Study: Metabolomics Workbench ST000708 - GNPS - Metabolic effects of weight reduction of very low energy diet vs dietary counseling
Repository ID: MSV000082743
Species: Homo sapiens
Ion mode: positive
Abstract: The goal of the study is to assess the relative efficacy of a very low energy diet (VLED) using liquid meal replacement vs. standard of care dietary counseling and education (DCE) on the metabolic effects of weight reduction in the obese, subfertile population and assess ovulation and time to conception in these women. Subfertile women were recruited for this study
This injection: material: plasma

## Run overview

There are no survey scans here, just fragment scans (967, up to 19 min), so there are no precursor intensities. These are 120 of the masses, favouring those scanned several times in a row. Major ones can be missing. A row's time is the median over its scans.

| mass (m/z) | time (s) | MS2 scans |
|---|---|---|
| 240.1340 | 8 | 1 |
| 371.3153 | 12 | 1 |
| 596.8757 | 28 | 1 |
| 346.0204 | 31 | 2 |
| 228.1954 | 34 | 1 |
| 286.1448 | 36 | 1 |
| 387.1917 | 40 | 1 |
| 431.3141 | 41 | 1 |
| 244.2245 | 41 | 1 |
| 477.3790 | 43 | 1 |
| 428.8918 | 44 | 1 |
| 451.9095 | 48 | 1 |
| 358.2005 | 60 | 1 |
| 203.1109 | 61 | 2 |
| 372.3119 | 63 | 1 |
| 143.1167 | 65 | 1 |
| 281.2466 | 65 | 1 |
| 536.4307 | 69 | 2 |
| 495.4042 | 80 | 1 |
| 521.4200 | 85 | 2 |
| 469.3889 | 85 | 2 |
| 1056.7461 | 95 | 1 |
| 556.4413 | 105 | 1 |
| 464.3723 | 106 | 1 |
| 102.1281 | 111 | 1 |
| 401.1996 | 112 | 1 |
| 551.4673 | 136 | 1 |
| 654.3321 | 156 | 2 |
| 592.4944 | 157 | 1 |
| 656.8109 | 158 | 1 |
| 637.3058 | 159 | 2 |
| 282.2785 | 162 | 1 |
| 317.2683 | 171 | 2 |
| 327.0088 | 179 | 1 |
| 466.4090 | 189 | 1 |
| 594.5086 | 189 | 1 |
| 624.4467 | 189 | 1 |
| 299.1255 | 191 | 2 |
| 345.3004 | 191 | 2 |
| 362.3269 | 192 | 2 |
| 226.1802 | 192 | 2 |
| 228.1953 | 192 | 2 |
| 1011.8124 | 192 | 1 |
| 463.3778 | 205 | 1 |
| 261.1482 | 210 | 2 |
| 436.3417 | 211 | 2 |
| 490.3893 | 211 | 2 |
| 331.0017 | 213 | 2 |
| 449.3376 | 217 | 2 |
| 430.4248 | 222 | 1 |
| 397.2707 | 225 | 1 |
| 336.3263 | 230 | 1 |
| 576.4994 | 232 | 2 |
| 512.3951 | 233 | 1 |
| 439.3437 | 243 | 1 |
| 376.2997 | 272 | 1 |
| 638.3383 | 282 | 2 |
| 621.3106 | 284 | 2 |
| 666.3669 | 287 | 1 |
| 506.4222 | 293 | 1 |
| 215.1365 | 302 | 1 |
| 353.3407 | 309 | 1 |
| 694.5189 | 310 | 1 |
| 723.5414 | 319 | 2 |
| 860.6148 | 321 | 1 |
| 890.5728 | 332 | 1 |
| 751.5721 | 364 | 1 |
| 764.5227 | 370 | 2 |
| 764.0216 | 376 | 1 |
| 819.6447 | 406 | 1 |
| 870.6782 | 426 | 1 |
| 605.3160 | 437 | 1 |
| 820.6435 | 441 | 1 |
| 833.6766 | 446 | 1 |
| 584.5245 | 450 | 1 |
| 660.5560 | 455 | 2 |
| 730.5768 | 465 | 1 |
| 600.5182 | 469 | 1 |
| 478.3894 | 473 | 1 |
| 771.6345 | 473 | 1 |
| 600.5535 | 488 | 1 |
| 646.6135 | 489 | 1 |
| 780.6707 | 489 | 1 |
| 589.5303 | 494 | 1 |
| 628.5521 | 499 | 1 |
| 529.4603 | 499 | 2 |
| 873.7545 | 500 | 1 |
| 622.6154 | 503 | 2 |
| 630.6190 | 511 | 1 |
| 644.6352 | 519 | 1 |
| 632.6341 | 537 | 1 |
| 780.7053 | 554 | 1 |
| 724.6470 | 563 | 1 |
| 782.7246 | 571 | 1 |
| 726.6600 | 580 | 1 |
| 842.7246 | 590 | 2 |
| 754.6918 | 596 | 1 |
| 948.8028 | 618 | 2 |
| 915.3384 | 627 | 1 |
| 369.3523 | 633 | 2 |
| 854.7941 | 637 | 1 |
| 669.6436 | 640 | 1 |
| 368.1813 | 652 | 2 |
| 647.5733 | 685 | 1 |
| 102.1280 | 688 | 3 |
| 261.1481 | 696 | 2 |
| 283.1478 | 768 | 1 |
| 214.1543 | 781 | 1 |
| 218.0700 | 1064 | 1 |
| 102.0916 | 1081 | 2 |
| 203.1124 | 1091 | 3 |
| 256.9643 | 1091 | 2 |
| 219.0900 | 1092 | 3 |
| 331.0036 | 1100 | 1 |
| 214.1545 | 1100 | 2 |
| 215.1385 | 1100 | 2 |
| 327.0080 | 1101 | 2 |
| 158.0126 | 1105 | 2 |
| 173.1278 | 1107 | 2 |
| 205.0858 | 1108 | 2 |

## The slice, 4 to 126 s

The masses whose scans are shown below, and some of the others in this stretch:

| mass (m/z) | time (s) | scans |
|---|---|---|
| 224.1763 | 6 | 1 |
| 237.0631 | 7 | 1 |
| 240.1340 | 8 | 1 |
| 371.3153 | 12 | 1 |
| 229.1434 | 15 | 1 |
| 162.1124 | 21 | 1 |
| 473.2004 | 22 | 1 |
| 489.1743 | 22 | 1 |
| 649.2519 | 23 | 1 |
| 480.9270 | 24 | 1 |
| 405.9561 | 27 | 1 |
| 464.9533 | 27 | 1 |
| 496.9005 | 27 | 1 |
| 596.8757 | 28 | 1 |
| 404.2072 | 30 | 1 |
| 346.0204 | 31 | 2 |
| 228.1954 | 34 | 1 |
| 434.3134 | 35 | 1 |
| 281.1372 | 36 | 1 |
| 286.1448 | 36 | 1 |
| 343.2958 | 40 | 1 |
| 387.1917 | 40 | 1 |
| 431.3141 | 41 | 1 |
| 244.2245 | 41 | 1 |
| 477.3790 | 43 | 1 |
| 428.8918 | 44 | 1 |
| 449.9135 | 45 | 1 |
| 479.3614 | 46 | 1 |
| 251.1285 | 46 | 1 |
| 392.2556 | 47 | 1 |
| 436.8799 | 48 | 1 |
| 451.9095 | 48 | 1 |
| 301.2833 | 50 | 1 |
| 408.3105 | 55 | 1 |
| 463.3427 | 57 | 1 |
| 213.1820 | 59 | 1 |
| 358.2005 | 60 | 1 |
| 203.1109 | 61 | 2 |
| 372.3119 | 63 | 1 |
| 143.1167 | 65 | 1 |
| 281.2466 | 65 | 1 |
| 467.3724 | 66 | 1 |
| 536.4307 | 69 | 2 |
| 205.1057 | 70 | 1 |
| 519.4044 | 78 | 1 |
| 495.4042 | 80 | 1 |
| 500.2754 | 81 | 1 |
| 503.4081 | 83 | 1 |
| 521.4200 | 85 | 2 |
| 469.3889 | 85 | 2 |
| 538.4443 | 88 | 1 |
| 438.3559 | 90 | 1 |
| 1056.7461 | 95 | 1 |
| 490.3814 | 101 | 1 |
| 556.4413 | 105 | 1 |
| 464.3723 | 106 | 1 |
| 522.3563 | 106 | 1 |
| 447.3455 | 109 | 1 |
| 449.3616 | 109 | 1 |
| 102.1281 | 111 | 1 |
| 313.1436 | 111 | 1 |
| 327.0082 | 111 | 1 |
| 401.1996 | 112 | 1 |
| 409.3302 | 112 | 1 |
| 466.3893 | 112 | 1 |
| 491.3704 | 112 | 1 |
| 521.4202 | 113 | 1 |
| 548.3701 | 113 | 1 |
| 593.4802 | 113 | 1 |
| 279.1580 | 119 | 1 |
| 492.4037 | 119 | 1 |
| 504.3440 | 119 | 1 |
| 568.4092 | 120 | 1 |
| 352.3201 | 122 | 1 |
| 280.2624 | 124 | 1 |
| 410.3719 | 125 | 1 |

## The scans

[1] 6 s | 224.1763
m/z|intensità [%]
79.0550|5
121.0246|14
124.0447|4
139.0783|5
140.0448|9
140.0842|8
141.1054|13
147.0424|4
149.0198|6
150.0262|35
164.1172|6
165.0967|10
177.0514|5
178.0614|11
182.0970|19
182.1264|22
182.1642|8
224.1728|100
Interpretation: Mass differences fit C2H2O to 182.1642. Fragments with one fitting formula: 164.1172 C9H14N3+.

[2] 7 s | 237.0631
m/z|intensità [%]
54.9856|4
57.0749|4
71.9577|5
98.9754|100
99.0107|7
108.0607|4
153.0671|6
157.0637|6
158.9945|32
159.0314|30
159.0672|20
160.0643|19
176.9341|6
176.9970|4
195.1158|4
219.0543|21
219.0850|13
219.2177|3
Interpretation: Likely metal adduct ion.

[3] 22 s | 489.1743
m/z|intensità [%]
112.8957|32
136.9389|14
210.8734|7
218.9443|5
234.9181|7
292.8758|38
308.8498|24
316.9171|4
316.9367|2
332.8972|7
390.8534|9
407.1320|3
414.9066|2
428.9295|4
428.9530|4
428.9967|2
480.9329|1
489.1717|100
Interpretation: Tentative composition C20H34KO11+. Another ion of the same compound would help confirm this.

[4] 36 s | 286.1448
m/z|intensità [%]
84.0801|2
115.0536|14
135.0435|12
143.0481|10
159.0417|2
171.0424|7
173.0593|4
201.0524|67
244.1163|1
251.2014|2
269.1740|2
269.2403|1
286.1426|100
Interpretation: Putatively Piperine (C17H19NO3, [M+H]+): O=C(C=CC=Cc1ccc2c(c1)OCO2)N1CCCCC1.
Annotated peaks:
  84.0801: C5H10N+ tetrahydropyridinium (piperidine type)
  115.0536: C9H7+
  135.0435: C8H7O2+
  143.0481: C10H7O+
  173.0593: C11H9O2+ (*C=CC=Cc1ccc2c(c1)OCO2)
  286.1426: C17H20NO3+ (precursor)

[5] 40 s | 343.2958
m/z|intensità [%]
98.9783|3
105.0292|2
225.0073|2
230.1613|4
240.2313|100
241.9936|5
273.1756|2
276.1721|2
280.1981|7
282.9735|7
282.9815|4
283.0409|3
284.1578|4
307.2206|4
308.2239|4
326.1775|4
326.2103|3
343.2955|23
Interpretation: Ion formula C19H39N2O3+; adduct and structure open. Likely class: Carboxylic acids and derivatives.
Annotated peaks:
  240.2313: C15H30NO+
  343.2955: C19H39N2O3+ (precursor)

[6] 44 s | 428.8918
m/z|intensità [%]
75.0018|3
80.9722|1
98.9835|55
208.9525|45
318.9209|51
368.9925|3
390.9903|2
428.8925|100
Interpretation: Ion formula C9H16Cl6O4P+; adduct and structure open.
Annotated peaks:
  208.9525: C3H8Cl2O4P+
  428.8925: C9H16Cl6O4P+ (precursor)

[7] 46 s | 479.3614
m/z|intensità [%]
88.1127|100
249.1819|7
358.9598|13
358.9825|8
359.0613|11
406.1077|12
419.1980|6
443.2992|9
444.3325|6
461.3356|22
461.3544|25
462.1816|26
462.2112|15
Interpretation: Candidate ion formulas, none certain: C31H47N2O2+, score 0.37. Fragments with one fitting formula: 88.1127 C5H14N+.

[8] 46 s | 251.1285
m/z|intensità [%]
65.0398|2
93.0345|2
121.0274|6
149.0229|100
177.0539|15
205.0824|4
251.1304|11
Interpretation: C14H19O4+; most likely C14H18O4 as [M+H]+. No structure assigned.
Annotated peaks:
  121.0274: C7H5O2+
  149.0229: C8H5O3+
  177.0539: C10H9O3+
Structure candidates for C14H18O4 [M+H]+, most likely first:
  2-O-butyl 1-O-ethyl benzene-1,2-dicarboxylate, CCCCOC(=O)c1ccccc1C(=O)OCC (0.20)
  something else (0.80)

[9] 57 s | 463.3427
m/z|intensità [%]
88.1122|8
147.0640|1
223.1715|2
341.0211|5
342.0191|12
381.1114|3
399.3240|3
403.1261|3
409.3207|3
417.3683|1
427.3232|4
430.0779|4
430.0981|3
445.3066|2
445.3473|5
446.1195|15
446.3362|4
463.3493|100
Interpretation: Mass differences fit CH2O2 + H2O to 399.3240. Fragments with one fitting formula: 88.1122 C5H14N+.

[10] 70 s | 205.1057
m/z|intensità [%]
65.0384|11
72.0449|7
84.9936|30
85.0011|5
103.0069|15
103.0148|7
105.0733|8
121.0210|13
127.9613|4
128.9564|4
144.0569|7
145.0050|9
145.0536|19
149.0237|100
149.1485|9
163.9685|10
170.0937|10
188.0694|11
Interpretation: Fragments with one fitting formula: 72.0449 C3H6NO+, 65.0384 C5H5+.

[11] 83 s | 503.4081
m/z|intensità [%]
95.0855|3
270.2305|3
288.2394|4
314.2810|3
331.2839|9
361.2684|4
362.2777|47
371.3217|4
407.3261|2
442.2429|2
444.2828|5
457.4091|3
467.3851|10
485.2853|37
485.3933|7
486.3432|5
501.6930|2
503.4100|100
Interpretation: Mass differences fit 2 H2O to 467.3851. Fragments with one fitting formula: 95.0855 C7H11+.

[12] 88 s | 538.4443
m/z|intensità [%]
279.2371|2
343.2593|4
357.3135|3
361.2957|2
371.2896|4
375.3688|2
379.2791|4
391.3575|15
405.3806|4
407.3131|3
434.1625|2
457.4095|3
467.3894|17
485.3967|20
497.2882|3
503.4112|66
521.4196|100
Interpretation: C32H60NO5+; most likely C32H56O5 as [M+NH4]+. No structure assigned.
Annotated peaks:
  391.3575: C26H47O2+
  467.3894: C32H51O2+
  485.3967: C32H53O3+
  503.4112: C32H55O4+
  521.4196: C32H57O5+

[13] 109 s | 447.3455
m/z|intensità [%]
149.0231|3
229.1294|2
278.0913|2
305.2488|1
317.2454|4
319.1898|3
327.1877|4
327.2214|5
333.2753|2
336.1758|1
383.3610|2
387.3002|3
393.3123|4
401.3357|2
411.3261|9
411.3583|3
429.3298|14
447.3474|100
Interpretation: Tentative composition C28H47O4+. This scan alone may not settle the call.

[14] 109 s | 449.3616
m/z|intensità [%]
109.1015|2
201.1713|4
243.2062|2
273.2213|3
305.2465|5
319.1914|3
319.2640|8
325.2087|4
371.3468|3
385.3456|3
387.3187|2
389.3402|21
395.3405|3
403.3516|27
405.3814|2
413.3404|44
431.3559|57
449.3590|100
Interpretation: Tentative composition C28H49O4+. Another ion of the same compound would help confirm this.

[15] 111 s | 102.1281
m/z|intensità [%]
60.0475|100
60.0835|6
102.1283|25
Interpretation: Tentative composition C6H16N+. Some main peaks are unassigned, so the spectrum may be mixed.

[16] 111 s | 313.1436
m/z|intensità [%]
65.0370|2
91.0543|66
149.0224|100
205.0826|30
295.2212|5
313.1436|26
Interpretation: [M+H]+ of C19H20O4; probably Benzyl butyl phthalate, CCCCOC(=O)c1ccccc1C(=O)OCc1ccccc1 or a near isomer.
Annotated peaks:
  91.0543: C7H7+
  149.0224: C8H5O3+
  313.1436: C19H21O4+ (precursor)
Structure candidates for C19H20O4 [M+H]+, most likely first:
  Benzyl butyl phthalate, CCCCOC(=O)c1ccccc1C(=O)OCc1ccccc1 (0.45)
  something else (0.55)

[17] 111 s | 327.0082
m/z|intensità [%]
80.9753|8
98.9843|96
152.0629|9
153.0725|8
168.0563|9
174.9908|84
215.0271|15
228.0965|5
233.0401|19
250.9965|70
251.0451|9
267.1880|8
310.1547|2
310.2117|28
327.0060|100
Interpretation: Tentative composition C9H19Cl3O4P+. This scan alone may not settle the call.

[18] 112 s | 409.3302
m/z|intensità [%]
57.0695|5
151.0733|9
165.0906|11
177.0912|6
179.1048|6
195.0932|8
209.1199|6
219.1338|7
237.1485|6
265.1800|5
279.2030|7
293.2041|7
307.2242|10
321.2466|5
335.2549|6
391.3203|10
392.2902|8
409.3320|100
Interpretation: Tentative composition C25H45O4+. This scan alone may not settle the call.

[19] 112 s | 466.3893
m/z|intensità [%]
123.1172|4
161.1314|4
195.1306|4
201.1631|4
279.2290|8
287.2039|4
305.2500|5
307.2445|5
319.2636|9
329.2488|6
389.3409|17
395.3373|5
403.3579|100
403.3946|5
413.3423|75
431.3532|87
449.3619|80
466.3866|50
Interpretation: Ion formula C28H52NO4+; adduct and structure open.
Annotated peaks:
  319.2636: C21H35O2+
  389.3409: C26H45O2+
  403.3579: C27H47O2+
  413.3423: C28H45O2+
  431.3532: C28H47O3+
  449.3619: C28H49O4+
  466.3866: C28H52NO4+ (precursor)

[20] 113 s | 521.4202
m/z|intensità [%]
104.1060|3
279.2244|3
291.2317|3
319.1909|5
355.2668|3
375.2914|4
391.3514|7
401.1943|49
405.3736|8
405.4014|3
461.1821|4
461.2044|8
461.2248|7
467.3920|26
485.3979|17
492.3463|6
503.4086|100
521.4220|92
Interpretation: Tentative composition C32H57O5+.
Annotated peaks:
  405.3736: C27H49O2+
  485.3979: C32H53O3+
  503.4086: C32H55O4+
  521.4220: C32H57O5+ (precursor)
Structure candidates for C32H56O5 [M+H]+, most likely first:
  CCCCCCCCOC(=O)CCC(C)C1CCC2C3C(O)CC4CC(O)CCC4(C)C3CC(O)C12C (0.38)
  CC(C)CCCCCOC(=O)CCC(C)C1CCC2C3C(O)CC4CC(O)CCC4(C)C3CC(O)C12C (0.04)
  something else (0.58)

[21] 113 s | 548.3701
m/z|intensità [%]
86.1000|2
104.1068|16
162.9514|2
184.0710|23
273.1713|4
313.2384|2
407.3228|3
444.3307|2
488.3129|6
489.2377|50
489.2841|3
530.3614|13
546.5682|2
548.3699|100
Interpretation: A weak lead: LPC 20:2, C28H54NO7P, [M+H]+.

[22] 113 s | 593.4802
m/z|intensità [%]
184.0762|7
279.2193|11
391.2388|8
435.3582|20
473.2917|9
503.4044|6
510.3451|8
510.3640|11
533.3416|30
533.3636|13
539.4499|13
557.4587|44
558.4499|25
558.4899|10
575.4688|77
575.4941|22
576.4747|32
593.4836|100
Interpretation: Mass differences fit H2O to 575.4688, 2 H2O to 557.4587.

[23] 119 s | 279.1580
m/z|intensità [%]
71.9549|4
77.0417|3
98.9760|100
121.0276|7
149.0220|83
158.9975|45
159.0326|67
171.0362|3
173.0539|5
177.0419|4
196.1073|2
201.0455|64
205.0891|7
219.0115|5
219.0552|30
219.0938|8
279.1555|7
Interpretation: Probably not a sample metabolite as such: calcium adduct ion, CaC10H27N2O4+.

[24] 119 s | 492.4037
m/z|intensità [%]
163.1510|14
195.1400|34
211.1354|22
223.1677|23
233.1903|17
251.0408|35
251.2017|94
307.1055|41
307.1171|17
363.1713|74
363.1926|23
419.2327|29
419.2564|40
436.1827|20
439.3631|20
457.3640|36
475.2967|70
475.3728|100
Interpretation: Mass differences fit H2O + NH3 to 457.3640.

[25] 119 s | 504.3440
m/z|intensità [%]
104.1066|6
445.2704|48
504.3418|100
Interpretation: A weak lead: LPC O-16:0, C24H52NO6P, [M+Na]+.
Annotated peaks:
  104.1066: C5H14NO+
  445.2704: C21H43NaO6P+
  504.3418: C24H52NNaO6P+ (precursor)

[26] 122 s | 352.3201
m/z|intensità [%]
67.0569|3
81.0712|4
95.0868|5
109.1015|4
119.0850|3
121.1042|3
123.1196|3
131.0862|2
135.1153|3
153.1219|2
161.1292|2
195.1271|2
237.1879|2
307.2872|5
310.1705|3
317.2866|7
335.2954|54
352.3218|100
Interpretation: Tentative composition C22H42NO2+. This scan alone may not settle the call.
Annotated peaks:
  109.1015: C8H13+
  119.0850: C9H11+
  131.0862: C10H11+
  335.2954: C22H39O2+
  352.3218: C22H42NO2+ (precursor)

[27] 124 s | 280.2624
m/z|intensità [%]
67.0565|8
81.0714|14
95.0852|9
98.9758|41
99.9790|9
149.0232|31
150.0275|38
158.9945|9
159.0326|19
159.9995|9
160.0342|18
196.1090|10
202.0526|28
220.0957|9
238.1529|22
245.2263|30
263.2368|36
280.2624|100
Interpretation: Tentative composition C18H34NO+.

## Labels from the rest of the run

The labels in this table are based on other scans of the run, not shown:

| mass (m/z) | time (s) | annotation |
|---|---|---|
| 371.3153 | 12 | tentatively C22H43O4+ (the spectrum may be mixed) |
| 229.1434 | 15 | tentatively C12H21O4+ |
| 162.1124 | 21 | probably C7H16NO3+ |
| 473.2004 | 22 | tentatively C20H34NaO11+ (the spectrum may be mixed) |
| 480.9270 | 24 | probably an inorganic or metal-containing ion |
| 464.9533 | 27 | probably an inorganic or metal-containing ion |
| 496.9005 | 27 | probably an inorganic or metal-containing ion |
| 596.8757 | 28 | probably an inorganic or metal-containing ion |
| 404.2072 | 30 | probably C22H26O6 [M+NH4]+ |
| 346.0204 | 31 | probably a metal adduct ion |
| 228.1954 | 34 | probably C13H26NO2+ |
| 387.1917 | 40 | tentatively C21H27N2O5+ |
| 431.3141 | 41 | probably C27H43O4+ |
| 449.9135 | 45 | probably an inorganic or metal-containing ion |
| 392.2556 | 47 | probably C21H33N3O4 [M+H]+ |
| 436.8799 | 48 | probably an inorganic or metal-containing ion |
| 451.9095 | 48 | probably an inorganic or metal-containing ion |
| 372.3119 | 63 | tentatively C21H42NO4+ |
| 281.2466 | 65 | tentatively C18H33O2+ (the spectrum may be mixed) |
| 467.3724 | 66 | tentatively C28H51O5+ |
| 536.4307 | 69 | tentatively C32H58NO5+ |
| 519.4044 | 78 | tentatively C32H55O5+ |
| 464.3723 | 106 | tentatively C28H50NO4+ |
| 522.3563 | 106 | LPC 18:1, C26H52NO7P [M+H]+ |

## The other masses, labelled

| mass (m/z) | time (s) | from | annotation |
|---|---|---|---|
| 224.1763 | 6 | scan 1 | unknown |
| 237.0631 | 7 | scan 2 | probably a metal adduct ion |
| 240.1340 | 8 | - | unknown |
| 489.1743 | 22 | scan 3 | tentatively C20H34KO11+ |
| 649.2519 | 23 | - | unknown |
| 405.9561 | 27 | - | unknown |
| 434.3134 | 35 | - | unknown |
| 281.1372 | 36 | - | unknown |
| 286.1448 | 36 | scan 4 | putatively Piperine, C17H19NO3 [M+H]+ |
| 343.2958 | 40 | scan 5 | C19H39N2O3+ |
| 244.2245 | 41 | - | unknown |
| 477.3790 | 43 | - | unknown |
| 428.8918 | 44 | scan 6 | C9H16Cl6O4P+ |
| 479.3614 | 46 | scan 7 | unknown |
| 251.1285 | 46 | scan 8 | probably C14H18O4 [M+H]+ |
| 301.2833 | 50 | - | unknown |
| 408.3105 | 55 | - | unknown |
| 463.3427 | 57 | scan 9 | unknown |
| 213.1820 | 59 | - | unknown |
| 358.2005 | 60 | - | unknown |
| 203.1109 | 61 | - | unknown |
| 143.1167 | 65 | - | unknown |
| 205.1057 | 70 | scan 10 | unknown |
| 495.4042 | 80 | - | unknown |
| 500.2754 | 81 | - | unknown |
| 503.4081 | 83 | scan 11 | unknown |
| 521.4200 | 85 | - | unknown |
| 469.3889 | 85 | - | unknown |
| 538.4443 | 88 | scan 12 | probably C32H56O5 [M+NH4]+ |
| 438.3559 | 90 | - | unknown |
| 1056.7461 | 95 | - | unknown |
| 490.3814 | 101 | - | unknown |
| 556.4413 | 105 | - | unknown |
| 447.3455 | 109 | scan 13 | tentatively C28H47O4+ |
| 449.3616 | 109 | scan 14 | tentatively C28H49O4+ |
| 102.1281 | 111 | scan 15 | tentatively C6H16N+ (the spectrum may be mixed) |
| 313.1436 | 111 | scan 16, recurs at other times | likely Benzyl butyl phthalate or an isomer, C19H20O4 [M+H]+, usually a lab contaminant (perhaps background, or a peak's tail) |
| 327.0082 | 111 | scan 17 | tentatively C9H19Cl3O4P+ |
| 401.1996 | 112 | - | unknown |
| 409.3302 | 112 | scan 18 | tentatively C25H45O4+ |
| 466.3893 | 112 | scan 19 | C28H52NO4+ |
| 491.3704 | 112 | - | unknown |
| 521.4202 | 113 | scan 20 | tentatively C32H57O5+ |
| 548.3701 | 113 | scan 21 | tentatively LPC 20:2, C28H54NO7P [M+H]+ |
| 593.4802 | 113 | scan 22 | unknown |
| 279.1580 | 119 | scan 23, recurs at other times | probably a calcium adduct ion (perhaps background, or a peak's tail) |
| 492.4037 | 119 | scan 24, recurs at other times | unknown (perhaps background, or a peak's tail) |
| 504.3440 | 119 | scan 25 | tentatively LPC O-16:0, C24H52NO6P [M+Na]+ |
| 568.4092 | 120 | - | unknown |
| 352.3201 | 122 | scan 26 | tentatively C22H42NO2+ |
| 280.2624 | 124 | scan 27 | tentatively C18H34NO+ |
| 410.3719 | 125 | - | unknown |